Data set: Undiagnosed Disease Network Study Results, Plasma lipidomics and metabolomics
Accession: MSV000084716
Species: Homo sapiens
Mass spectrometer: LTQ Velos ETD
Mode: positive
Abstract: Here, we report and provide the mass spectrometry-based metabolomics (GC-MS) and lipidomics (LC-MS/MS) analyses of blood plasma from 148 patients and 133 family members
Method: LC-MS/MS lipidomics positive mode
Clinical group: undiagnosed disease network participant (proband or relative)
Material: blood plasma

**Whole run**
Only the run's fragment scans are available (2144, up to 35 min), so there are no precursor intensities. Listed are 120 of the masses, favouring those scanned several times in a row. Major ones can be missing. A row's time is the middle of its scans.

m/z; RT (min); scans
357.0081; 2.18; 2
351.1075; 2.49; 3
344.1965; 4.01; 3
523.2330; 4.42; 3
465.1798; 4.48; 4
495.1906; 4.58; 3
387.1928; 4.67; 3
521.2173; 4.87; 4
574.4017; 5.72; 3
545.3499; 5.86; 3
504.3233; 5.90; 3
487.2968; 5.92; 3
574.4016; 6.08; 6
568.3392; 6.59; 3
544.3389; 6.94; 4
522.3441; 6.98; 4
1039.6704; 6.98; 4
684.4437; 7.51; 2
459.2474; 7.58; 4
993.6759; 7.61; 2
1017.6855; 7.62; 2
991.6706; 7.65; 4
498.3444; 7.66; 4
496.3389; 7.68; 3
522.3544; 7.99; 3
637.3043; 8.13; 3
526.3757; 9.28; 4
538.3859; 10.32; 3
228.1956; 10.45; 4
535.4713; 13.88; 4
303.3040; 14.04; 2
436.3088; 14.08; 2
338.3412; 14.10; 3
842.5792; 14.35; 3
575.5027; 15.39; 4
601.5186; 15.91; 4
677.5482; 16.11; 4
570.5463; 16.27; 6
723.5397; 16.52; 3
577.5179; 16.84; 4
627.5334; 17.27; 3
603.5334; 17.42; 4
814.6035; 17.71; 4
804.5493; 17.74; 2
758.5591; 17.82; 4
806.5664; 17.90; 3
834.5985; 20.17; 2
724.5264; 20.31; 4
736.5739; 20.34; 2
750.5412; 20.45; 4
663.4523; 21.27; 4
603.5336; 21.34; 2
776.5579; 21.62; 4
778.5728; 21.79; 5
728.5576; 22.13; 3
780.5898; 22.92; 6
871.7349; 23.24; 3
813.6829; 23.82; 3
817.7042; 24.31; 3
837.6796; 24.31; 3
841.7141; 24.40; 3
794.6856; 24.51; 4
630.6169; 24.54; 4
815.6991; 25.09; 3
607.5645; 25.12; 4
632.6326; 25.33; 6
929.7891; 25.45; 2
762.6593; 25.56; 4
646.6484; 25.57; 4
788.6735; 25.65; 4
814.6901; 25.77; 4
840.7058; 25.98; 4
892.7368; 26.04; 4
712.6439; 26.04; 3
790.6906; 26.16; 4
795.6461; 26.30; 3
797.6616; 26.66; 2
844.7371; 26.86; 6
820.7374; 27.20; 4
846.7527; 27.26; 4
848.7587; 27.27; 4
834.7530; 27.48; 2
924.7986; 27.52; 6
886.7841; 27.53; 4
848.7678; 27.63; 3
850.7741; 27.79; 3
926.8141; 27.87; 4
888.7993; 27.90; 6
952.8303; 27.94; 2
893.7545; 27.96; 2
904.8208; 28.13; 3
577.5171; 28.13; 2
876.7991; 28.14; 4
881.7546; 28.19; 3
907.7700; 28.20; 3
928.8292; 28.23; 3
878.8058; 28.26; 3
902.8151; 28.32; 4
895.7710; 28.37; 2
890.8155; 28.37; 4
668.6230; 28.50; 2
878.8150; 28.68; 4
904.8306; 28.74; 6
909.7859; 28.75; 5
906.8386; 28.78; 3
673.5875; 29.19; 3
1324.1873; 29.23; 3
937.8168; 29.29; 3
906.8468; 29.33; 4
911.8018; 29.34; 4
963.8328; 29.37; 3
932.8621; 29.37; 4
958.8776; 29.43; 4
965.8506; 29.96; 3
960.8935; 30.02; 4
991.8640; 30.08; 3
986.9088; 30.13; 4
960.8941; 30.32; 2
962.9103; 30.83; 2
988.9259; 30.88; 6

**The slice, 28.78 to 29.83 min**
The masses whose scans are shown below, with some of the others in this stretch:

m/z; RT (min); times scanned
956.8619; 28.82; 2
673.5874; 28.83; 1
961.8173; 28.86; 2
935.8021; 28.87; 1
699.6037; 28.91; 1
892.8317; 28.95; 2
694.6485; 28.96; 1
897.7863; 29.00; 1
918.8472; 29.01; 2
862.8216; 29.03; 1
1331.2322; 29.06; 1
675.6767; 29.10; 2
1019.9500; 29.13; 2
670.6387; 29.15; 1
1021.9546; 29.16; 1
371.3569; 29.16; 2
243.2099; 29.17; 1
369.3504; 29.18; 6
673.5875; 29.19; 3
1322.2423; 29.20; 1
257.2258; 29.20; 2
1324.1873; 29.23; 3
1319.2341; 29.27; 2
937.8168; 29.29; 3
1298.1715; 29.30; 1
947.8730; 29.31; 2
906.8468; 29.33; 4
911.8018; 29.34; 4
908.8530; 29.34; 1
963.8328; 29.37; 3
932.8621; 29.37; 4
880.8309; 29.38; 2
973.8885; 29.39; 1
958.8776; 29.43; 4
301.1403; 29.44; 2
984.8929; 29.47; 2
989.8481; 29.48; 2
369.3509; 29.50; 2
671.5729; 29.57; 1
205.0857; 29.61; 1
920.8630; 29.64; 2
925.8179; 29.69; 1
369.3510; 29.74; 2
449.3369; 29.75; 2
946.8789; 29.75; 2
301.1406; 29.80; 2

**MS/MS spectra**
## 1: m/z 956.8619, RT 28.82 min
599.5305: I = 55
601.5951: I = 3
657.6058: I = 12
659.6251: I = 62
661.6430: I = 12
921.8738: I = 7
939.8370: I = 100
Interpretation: Best ion formula, uncertain: C61H114NO6+.

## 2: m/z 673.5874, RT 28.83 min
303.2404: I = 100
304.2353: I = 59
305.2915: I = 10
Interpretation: Best ion formula, uncertain: C47H77O2+. This scan alone may not settle the call.

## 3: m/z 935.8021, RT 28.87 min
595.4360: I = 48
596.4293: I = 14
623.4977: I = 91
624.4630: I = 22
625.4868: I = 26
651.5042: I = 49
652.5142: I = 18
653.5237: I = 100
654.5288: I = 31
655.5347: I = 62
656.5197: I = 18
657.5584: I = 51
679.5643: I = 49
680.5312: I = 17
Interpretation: Ion formula C59H108NaO6+; adduct and structure open. This scan alone may not settle the call.

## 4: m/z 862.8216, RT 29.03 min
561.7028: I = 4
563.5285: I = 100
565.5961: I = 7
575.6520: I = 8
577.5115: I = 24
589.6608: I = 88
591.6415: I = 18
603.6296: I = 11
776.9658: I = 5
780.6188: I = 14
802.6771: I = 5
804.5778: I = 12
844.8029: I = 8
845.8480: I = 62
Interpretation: Best ion formula, uncertain: C55H108NO5+.

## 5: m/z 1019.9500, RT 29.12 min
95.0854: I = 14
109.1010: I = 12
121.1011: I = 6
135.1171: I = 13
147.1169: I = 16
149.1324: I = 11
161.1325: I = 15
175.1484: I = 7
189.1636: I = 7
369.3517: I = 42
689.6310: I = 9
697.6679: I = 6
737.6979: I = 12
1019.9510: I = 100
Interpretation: C72H123O2+; most likely C72H122O2 as [M+H]+. No structure assigned. This scan alone may not settle the call. Confidence 0.70.
Possible structures for C72H122O2 [M+H]+ (probability): CC(C)CCCC(C)C1CCC2C3CC=C4CC(CCCCCCCCC=CCCCCCCCC(=O)OC5CCC6(C)C(=CCC7C6CCC6(C)C(C(C)CCCC(C)C)CCC76)C5)CCC4(C)C3CCC12C (0.25) | none of these (0.75)
Fragment ions: m/z 95.0854 C7H11+ | m/z 109.1010 C8H13+ | m/z 121.1011 C9H13+ | m/z 135.1171 C10H15+ | m/z 147.1169 C11H15+ | m/z 149.1324 C11H17+ | m/z 161.1325 C12H17+ | m/z 175.1484 C13H19+ | m/z 189.1636 C14H21+ | m/z 369.3517 C27H45+ | m/z 737.6979 C54H89+ | m/z 1019.9510 C72H123O2+ (precursor)

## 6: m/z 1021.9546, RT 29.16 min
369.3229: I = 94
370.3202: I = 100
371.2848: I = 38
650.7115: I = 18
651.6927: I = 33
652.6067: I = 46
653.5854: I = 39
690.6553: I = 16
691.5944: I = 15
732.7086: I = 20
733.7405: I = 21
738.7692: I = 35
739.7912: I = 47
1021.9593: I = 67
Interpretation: Best ion formula, uncertain: C72H123O2+. The selected precursor is its M+2 isotope peak.

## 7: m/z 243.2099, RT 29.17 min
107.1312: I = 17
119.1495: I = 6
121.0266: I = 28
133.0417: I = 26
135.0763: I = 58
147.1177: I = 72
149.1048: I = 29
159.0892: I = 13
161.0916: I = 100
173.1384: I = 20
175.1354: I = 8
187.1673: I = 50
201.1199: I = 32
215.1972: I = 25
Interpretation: Ion formula C18H27+; adduct and structure open. This scan alone may not settle the call. Some main peaks are unassigned, so the spectrum may be mixed.

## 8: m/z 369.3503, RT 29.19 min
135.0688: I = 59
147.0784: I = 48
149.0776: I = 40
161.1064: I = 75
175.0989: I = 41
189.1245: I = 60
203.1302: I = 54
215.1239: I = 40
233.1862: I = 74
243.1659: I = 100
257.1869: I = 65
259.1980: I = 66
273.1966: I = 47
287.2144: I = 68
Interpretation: Ion formula C27H45+; adduct and structure open. This scan alone may not settle the call. Some main peaks are unassigned, so the spectrum may be mixed.

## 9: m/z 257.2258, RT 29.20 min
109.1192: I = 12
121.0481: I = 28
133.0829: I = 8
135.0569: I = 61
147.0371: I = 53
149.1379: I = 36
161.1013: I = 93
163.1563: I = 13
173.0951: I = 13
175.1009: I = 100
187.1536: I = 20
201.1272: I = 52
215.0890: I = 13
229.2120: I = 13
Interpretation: Ion formula C19H29+; adduct and structure open. This scan alone may not settle the call. Some main peaks are unassigned, so the spectrum may be mixed.

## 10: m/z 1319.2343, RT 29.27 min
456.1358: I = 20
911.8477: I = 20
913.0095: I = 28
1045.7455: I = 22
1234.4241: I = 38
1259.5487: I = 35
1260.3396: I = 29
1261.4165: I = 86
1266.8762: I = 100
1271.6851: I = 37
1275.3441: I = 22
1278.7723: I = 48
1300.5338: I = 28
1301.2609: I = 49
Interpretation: Best ion formula, uncertain: C90H160NO4+. This ion alone may not settle the call. Some main peaks are unassigned, so the spectrum may be mixed.

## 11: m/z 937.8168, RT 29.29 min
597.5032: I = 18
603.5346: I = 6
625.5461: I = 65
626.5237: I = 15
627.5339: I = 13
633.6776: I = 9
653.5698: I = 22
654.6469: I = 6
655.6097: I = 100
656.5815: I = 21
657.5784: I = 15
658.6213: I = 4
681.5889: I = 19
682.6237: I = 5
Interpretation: Ion formula C59H110NaO6+; adduct and structure open. This scan alone may not settle the call.

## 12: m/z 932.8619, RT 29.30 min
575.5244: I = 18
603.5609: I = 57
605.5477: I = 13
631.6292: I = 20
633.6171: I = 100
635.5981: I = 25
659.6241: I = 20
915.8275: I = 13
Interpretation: Best ion formula, uncertain: C59H114NO6+. Confidence 0.80.
Fragment ions: m/z 575.5244 C34H71O6+ | m/z 603.5609 C39H73NO3+• | m/z 605.5477 C39H73O4+ | m/z 633.6171 C42H81O3+ | m/z 635.5981 C41H79O4+

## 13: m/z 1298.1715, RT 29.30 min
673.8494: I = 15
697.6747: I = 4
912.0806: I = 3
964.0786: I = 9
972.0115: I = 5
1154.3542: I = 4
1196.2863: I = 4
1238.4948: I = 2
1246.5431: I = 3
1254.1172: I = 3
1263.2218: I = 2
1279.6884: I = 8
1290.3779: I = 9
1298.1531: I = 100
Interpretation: Best ion formula, uncertain: C90H153O4+. This ion alone may not settle the call.

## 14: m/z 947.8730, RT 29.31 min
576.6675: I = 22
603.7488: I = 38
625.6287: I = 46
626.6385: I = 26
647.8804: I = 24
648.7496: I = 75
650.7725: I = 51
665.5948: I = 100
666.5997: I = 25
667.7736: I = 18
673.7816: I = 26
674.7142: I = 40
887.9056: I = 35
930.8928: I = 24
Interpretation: Best ion formula, uncertain: C59H115N2O6+. This scan alone may not settle the call.

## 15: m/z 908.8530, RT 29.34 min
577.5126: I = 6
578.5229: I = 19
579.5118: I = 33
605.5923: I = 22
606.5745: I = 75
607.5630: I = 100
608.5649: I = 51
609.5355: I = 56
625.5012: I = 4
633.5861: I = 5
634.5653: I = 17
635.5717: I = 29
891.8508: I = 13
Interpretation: Best ion formula, uncertain: C57H112NO6+. The selected precursor is its M+2 isotope peak.

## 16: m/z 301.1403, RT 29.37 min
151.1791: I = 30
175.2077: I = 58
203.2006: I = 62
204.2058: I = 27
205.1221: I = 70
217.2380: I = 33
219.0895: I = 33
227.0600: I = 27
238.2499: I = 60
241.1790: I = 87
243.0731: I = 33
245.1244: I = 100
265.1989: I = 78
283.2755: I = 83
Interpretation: Best ion formula, uncertain: C16H22NaO4+. This scan alone may not settle the call.

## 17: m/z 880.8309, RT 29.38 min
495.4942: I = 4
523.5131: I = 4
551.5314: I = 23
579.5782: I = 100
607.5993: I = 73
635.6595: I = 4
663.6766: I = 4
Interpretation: Ion formula C55H110NO6+; adduct and structure open.

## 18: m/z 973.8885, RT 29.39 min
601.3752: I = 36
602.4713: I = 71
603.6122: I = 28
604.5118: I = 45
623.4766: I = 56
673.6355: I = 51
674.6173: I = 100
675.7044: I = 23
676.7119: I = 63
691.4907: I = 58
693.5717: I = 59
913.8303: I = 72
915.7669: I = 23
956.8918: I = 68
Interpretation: Best ion formula, uncertain: C61H117N2O6+. This ion alone may not settle the call.

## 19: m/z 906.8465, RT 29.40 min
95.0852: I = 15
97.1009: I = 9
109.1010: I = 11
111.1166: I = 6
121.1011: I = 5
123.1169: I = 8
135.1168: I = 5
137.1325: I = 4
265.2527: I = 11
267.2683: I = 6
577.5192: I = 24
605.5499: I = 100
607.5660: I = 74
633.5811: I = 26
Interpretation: [M+NH4]+ of TG 54:1, C57H108O6 (rule-based lipid annotation). Only the total of carbons and double bonds is known.
Fragment ions: m/z 95.0852 C7H11+ | m/z 97.1009 C7H13+ | m/z 109.1010 C8H13+ | m/z 111.1166 C8H15+ | m/z 121.1011 C9H13+ | m/z 123.1169 C9H15+ | m/z 135.1168 C10H15+ | m/z 137.1325 C10H17+ | m/z 265.2527 C18H33O+ | m/z 267.2683 C18H35O+ | m/z 577.5192 C37H69O4+ | m/z 605.5499 C39H73O4+ | m/z 607.5660 C39H75O4+ | m/z 633.5811 C41H77O4+

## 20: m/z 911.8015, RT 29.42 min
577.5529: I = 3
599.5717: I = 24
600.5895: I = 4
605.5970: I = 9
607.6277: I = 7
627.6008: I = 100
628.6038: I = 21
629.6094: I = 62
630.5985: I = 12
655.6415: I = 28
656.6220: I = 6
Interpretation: Elutes with scan 19, and the two masses fit one molecule, C57H108O6, as [M+NH4]+ there and [M+Na]+ here. That would make the ion C57H108NaO6+.

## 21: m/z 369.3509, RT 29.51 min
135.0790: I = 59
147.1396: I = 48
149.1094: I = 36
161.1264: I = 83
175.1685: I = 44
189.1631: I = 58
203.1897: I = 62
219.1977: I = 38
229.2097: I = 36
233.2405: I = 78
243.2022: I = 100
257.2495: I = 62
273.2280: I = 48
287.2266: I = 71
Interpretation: Best ion formula, uncertain: C27H45+. This scan alone may not settle the call. Some main peaks are unassigned, so the spectrum may be mixed.

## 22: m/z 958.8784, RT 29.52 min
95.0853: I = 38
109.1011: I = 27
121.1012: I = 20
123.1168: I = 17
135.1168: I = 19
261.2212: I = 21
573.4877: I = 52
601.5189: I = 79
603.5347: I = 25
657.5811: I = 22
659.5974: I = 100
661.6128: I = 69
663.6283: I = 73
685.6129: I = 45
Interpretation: Lipid: TG 58:3 (C61H112O6, [M+NH4]+).
Fragment ions: m/z 95.0853 C7H11+ | m/z 109.1011 C8H13+ | m/z 121.1012 C9H13+ | m/z 123.1168 C9H15+ | m/z 135.1168 C10H15+ | m/z 261.2212 C18H29O+ | m/z 573.4877 C37H65O4+ | m/z 601.5189 C39H69O4+ | m/z 603.5347 C39H71O4+ | m/z 657.5811 C43H77O4+ | m/z 659.5974 C43H79O4+ | m/z 661.6128 C43H81O4+ | m/z 663.6283 C43H83O4+ | m/z 685.6129 C45H81O4+

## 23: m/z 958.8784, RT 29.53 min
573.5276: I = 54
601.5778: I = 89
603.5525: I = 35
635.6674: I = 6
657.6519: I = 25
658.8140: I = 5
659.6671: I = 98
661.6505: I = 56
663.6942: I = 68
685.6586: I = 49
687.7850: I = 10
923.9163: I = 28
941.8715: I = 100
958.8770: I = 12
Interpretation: Best ion formula, uncertain: C61H116NO6+. Confidence 0.82. Likely class: Glycerolipids.
Fragment ions: m/z 601.5778 C37H77O5+ | m/z 635.6674 C43H87O2+ | m/z 657.6519 C45H85O2+ | m/z 659.6671 C45H87O2+ | m/z 661.6505 C44H85O3+ | m/z 958.8770 C61H116NO6+ (precursor)

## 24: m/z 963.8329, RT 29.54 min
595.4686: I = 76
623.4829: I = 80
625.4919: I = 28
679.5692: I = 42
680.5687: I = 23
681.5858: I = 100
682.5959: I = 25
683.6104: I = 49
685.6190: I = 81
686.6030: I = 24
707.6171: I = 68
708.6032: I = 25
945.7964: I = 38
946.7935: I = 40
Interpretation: Elutes with scan 22, and together they fit one molecule, C61H112O6, as [M+NH4]+ there and [M+Na]+ here. The ion is then C61H112NaO6+.

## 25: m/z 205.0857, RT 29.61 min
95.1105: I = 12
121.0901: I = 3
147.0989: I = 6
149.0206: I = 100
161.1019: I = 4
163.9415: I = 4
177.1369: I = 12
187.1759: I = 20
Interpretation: Ion formula C12H13O3+; adduct and structure open. This scan alone may not settle the call. Some main peaks are unassigned, so the spectrum may be mixed.

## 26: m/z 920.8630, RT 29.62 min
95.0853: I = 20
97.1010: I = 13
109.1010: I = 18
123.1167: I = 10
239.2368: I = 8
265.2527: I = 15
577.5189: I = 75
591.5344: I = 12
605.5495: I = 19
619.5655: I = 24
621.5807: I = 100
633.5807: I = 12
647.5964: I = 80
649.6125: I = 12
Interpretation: Level 3: TG 55:1 | C58H110O6 | [M+NH4]+.
Fragment ions: m/z 95.0853 C7H11+ | m/z 97.1010 C7H13+ | m/z 109.1010 C8H13+ | m/z 123.1167 C9H15+ | m/z 239.2368 C16H31O+ | m/z 265.2527 C18H33O+ | m/z 577.5189 C37H69O4+ | m/z 591.5344 C38H71O4+ | m/z 605.5495 C39H73O4+ | m/z 619.5655 C40H75O4+ | m/z 621.5807 C40H77O4+ | m/z 633.5807 C41H77O4+ | m/z 647.5964 C42H79O4+ | m/z 649.6125 C42H81O4+

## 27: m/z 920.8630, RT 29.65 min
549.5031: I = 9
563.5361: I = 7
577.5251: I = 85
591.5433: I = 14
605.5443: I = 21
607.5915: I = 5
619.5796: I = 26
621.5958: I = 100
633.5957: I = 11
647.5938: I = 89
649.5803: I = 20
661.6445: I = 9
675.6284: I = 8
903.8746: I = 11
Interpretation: Ion formula C58H114NO6+; adduct and structure open.

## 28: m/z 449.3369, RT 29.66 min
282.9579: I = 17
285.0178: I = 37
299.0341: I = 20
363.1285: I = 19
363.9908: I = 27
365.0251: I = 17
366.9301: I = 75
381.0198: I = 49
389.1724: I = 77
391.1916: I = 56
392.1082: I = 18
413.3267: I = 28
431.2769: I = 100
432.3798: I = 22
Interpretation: Best ion formula, uncertain: C26H45N2O4+. This scan alone may not settle the call. Some main peaks are unassigned, so the spectrum may be mixed.

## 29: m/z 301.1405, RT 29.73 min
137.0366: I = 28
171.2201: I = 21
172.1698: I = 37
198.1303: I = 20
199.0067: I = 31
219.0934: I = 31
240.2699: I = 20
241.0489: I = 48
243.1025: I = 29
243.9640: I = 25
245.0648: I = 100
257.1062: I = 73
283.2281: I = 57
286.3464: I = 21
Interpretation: Best ion formula, uncertain: C16H22NaO4+. This scan alone may not settle the call.

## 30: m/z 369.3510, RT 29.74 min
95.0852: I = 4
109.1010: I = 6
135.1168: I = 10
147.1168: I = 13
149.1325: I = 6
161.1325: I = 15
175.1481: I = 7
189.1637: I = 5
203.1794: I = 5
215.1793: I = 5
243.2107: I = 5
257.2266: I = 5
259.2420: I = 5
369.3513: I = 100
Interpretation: Ion formula C27H45+; adduct and structure open. Confidence 1.00. Likely class: Steroids and steroid derivatives.
Fragment ions: m/z 95.0852 C7H11+ | m/z 109.1010 C8H13+ | m/z 135.1168 C10H15+ | m/z 147.1168 C11H15+ | m/z 149.1325 C11H17+ | m/z 161.1325 C12H17+ | m/z 175.1481 C13H19+ | m/z 189.1637 C14H21+ | m/z 203.1794 C15H23+ | m/z 215.1793 C16H23+ | m/z 243.2107 C18H27+ | m/z 257.2266 C19H29+ | m/z 259.2420 C19H31+ | m/z 369.3513 C27H45+ (precursor)

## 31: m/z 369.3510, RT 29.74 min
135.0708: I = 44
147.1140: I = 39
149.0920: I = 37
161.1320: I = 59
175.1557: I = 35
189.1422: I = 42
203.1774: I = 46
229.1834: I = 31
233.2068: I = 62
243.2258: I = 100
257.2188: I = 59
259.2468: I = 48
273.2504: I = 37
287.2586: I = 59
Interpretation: Best ion formula, uncertain: C27H45+. This scan alone may not settle the call. Some main peaks are unassigned, so the spectrum may be mixed.

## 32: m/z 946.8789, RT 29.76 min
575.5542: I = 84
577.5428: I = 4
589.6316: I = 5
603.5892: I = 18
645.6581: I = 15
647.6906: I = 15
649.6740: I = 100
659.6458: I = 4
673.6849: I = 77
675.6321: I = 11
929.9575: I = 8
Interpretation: Best ion formula, uncertain: C60H116NO6+. Confidence 0.82. Likely class: Glycerolipids.
Fragment ions: m/z 673.6849 C46H89O2+

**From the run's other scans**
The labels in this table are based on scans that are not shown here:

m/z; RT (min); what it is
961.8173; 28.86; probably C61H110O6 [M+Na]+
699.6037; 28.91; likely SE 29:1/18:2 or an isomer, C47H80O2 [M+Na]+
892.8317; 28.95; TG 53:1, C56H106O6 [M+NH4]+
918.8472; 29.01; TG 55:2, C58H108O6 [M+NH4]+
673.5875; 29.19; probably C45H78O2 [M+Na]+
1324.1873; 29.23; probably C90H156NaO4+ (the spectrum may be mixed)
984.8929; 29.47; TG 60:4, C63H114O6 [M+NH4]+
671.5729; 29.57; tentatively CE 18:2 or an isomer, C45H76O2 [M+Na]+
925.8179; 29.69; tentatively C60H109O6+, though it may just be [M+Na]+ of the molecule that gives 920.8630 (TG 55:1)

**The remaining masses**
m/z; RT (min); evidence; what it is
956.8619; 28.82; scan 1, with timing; probably [M+NH4]+ of the molecule that gives 961.8173 (C61H110O6)
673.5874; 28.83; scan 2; tentatively C47H77O2+
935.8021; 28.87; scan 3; probably C59H108NaO6+
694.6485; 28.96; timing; probably [M+NH4]+ of the molecule that gives 699.6037 (likely SE 29:1/18:2 or an isomer)
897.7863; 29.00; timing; probably [M+Na]+ of the molecule that gives 892.8317 (TG 53:1)
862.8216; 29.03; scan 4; tentatively C55H108NO5+
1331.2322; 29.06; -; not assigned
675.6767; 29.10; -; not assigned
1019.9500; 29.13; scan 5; probably C72H122O2 [M+H]+
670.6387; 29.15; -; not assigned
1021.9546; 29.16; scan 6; perhaps an isotope peak of C72H123O2+
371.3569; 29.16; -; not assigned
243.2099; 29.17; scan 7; probably C18H27+ (the spectrum may be mixed)
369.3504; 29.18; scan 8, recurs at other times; probably C27H45+ (the spectrum may be mixed) (perhaps background, or a peak's tail)
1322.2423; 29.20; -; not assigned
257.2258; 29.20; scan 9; probably C19H29+ (the spectrum may be mixed)
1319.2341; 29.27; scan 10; tentatively C90H160NO4+ (the spectrum may be mixed)
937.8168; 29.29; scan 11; probably C59H110NaO6+
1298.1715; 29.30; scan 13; tentatively C90H153O4+
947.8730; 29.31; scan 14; tentatively C59H115N2O6+
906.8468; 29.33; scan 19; TG 54:1, C57H108O6 [M+NH4]+
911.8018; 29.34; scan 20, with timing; probably [M+Na]+ of the molecule that gives 906.8468 (TG 54:1)
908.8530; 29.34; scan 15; perhaps an isotope peak of C57H112NO6+
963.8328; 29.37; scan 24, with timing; probably [M+Na]+ of the molecule that gives 958.8776 (TG 58:3)
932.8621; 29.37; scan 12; tentatively C59H114NO6+
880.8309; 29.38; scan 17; probably C55H110NO6+
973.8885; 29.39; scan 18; tentatively C61H117N2O6+
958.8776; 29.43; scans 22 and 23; TG 58:3, C61H112O6 [M+NH4]+
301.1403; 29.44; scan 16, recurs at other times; tentatively C16H22NaO4+ (perhaps background, or a peak's tail)
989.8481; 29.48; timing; probably [M+Na]+ of the molecule that gives 984.8929 (TG 60:4)
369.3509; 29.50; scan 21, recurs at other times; tentatively C27H45+ (the spectrum may be mixed) (perhaps background, or a peak's tail)
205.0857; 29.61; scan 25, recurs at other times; probably C12H13O3+ (the spectrum may be mixed) (perhaps background, or a peak's tail)
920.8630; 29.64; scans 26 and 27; TG 55:1, C58H110O6 [M+NH4]+
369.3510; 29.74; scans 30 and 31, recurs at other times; C27H45+ (perhaps background, or a peak's tail)
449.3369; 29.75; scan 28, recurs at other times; tentatively C26H45N2O4+ (the spectrum may be mixed) (perhaps background, or a peak's tail)
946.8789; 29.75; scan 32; tentatively C60H116NO6+
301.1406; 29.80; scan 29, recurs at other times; tentatively C16H22NaO4+ (perhaps background, or a peak's tail)

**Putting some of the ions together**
- At 28.86 min, 2 masses probably come from one molecule, C61H110O6: 961.8173 [M+Na]+ and 956.8619 [M+NH4]+.
- At 28.91 min, 2 masses probably come from one molecule, likely SE 29:1/18:2 or an isomer (C47H80O2): 699.6037 [M+Na]+ and 694.6485 [M+NH4]+.
- At 28.95 min, 2 masses probably come from one molecule, TG 53:1 (C56H106O6): 892.8317 [M+NH4]+ and 897.7863 [M+Na]+.
- At 29.33 min, 2 masses probably come from one molecule, TG 54:1 (C57H108O6): 906.8468 [M+NH4]+ and 911.8018 [M+Na]+.
- At 29.43 min, 2 masses probably come from one molecule, TG 58:3 (C61H112O6): 958.8776 [M+NH4]+ and 963.8328 [M+Na]+.
- At 29.47 min, 2 masses probably come from one molecule, TG 60:4 (C63H114O6): 984.8929 [M+NH4]+ and 989.8481 [M+Na]+.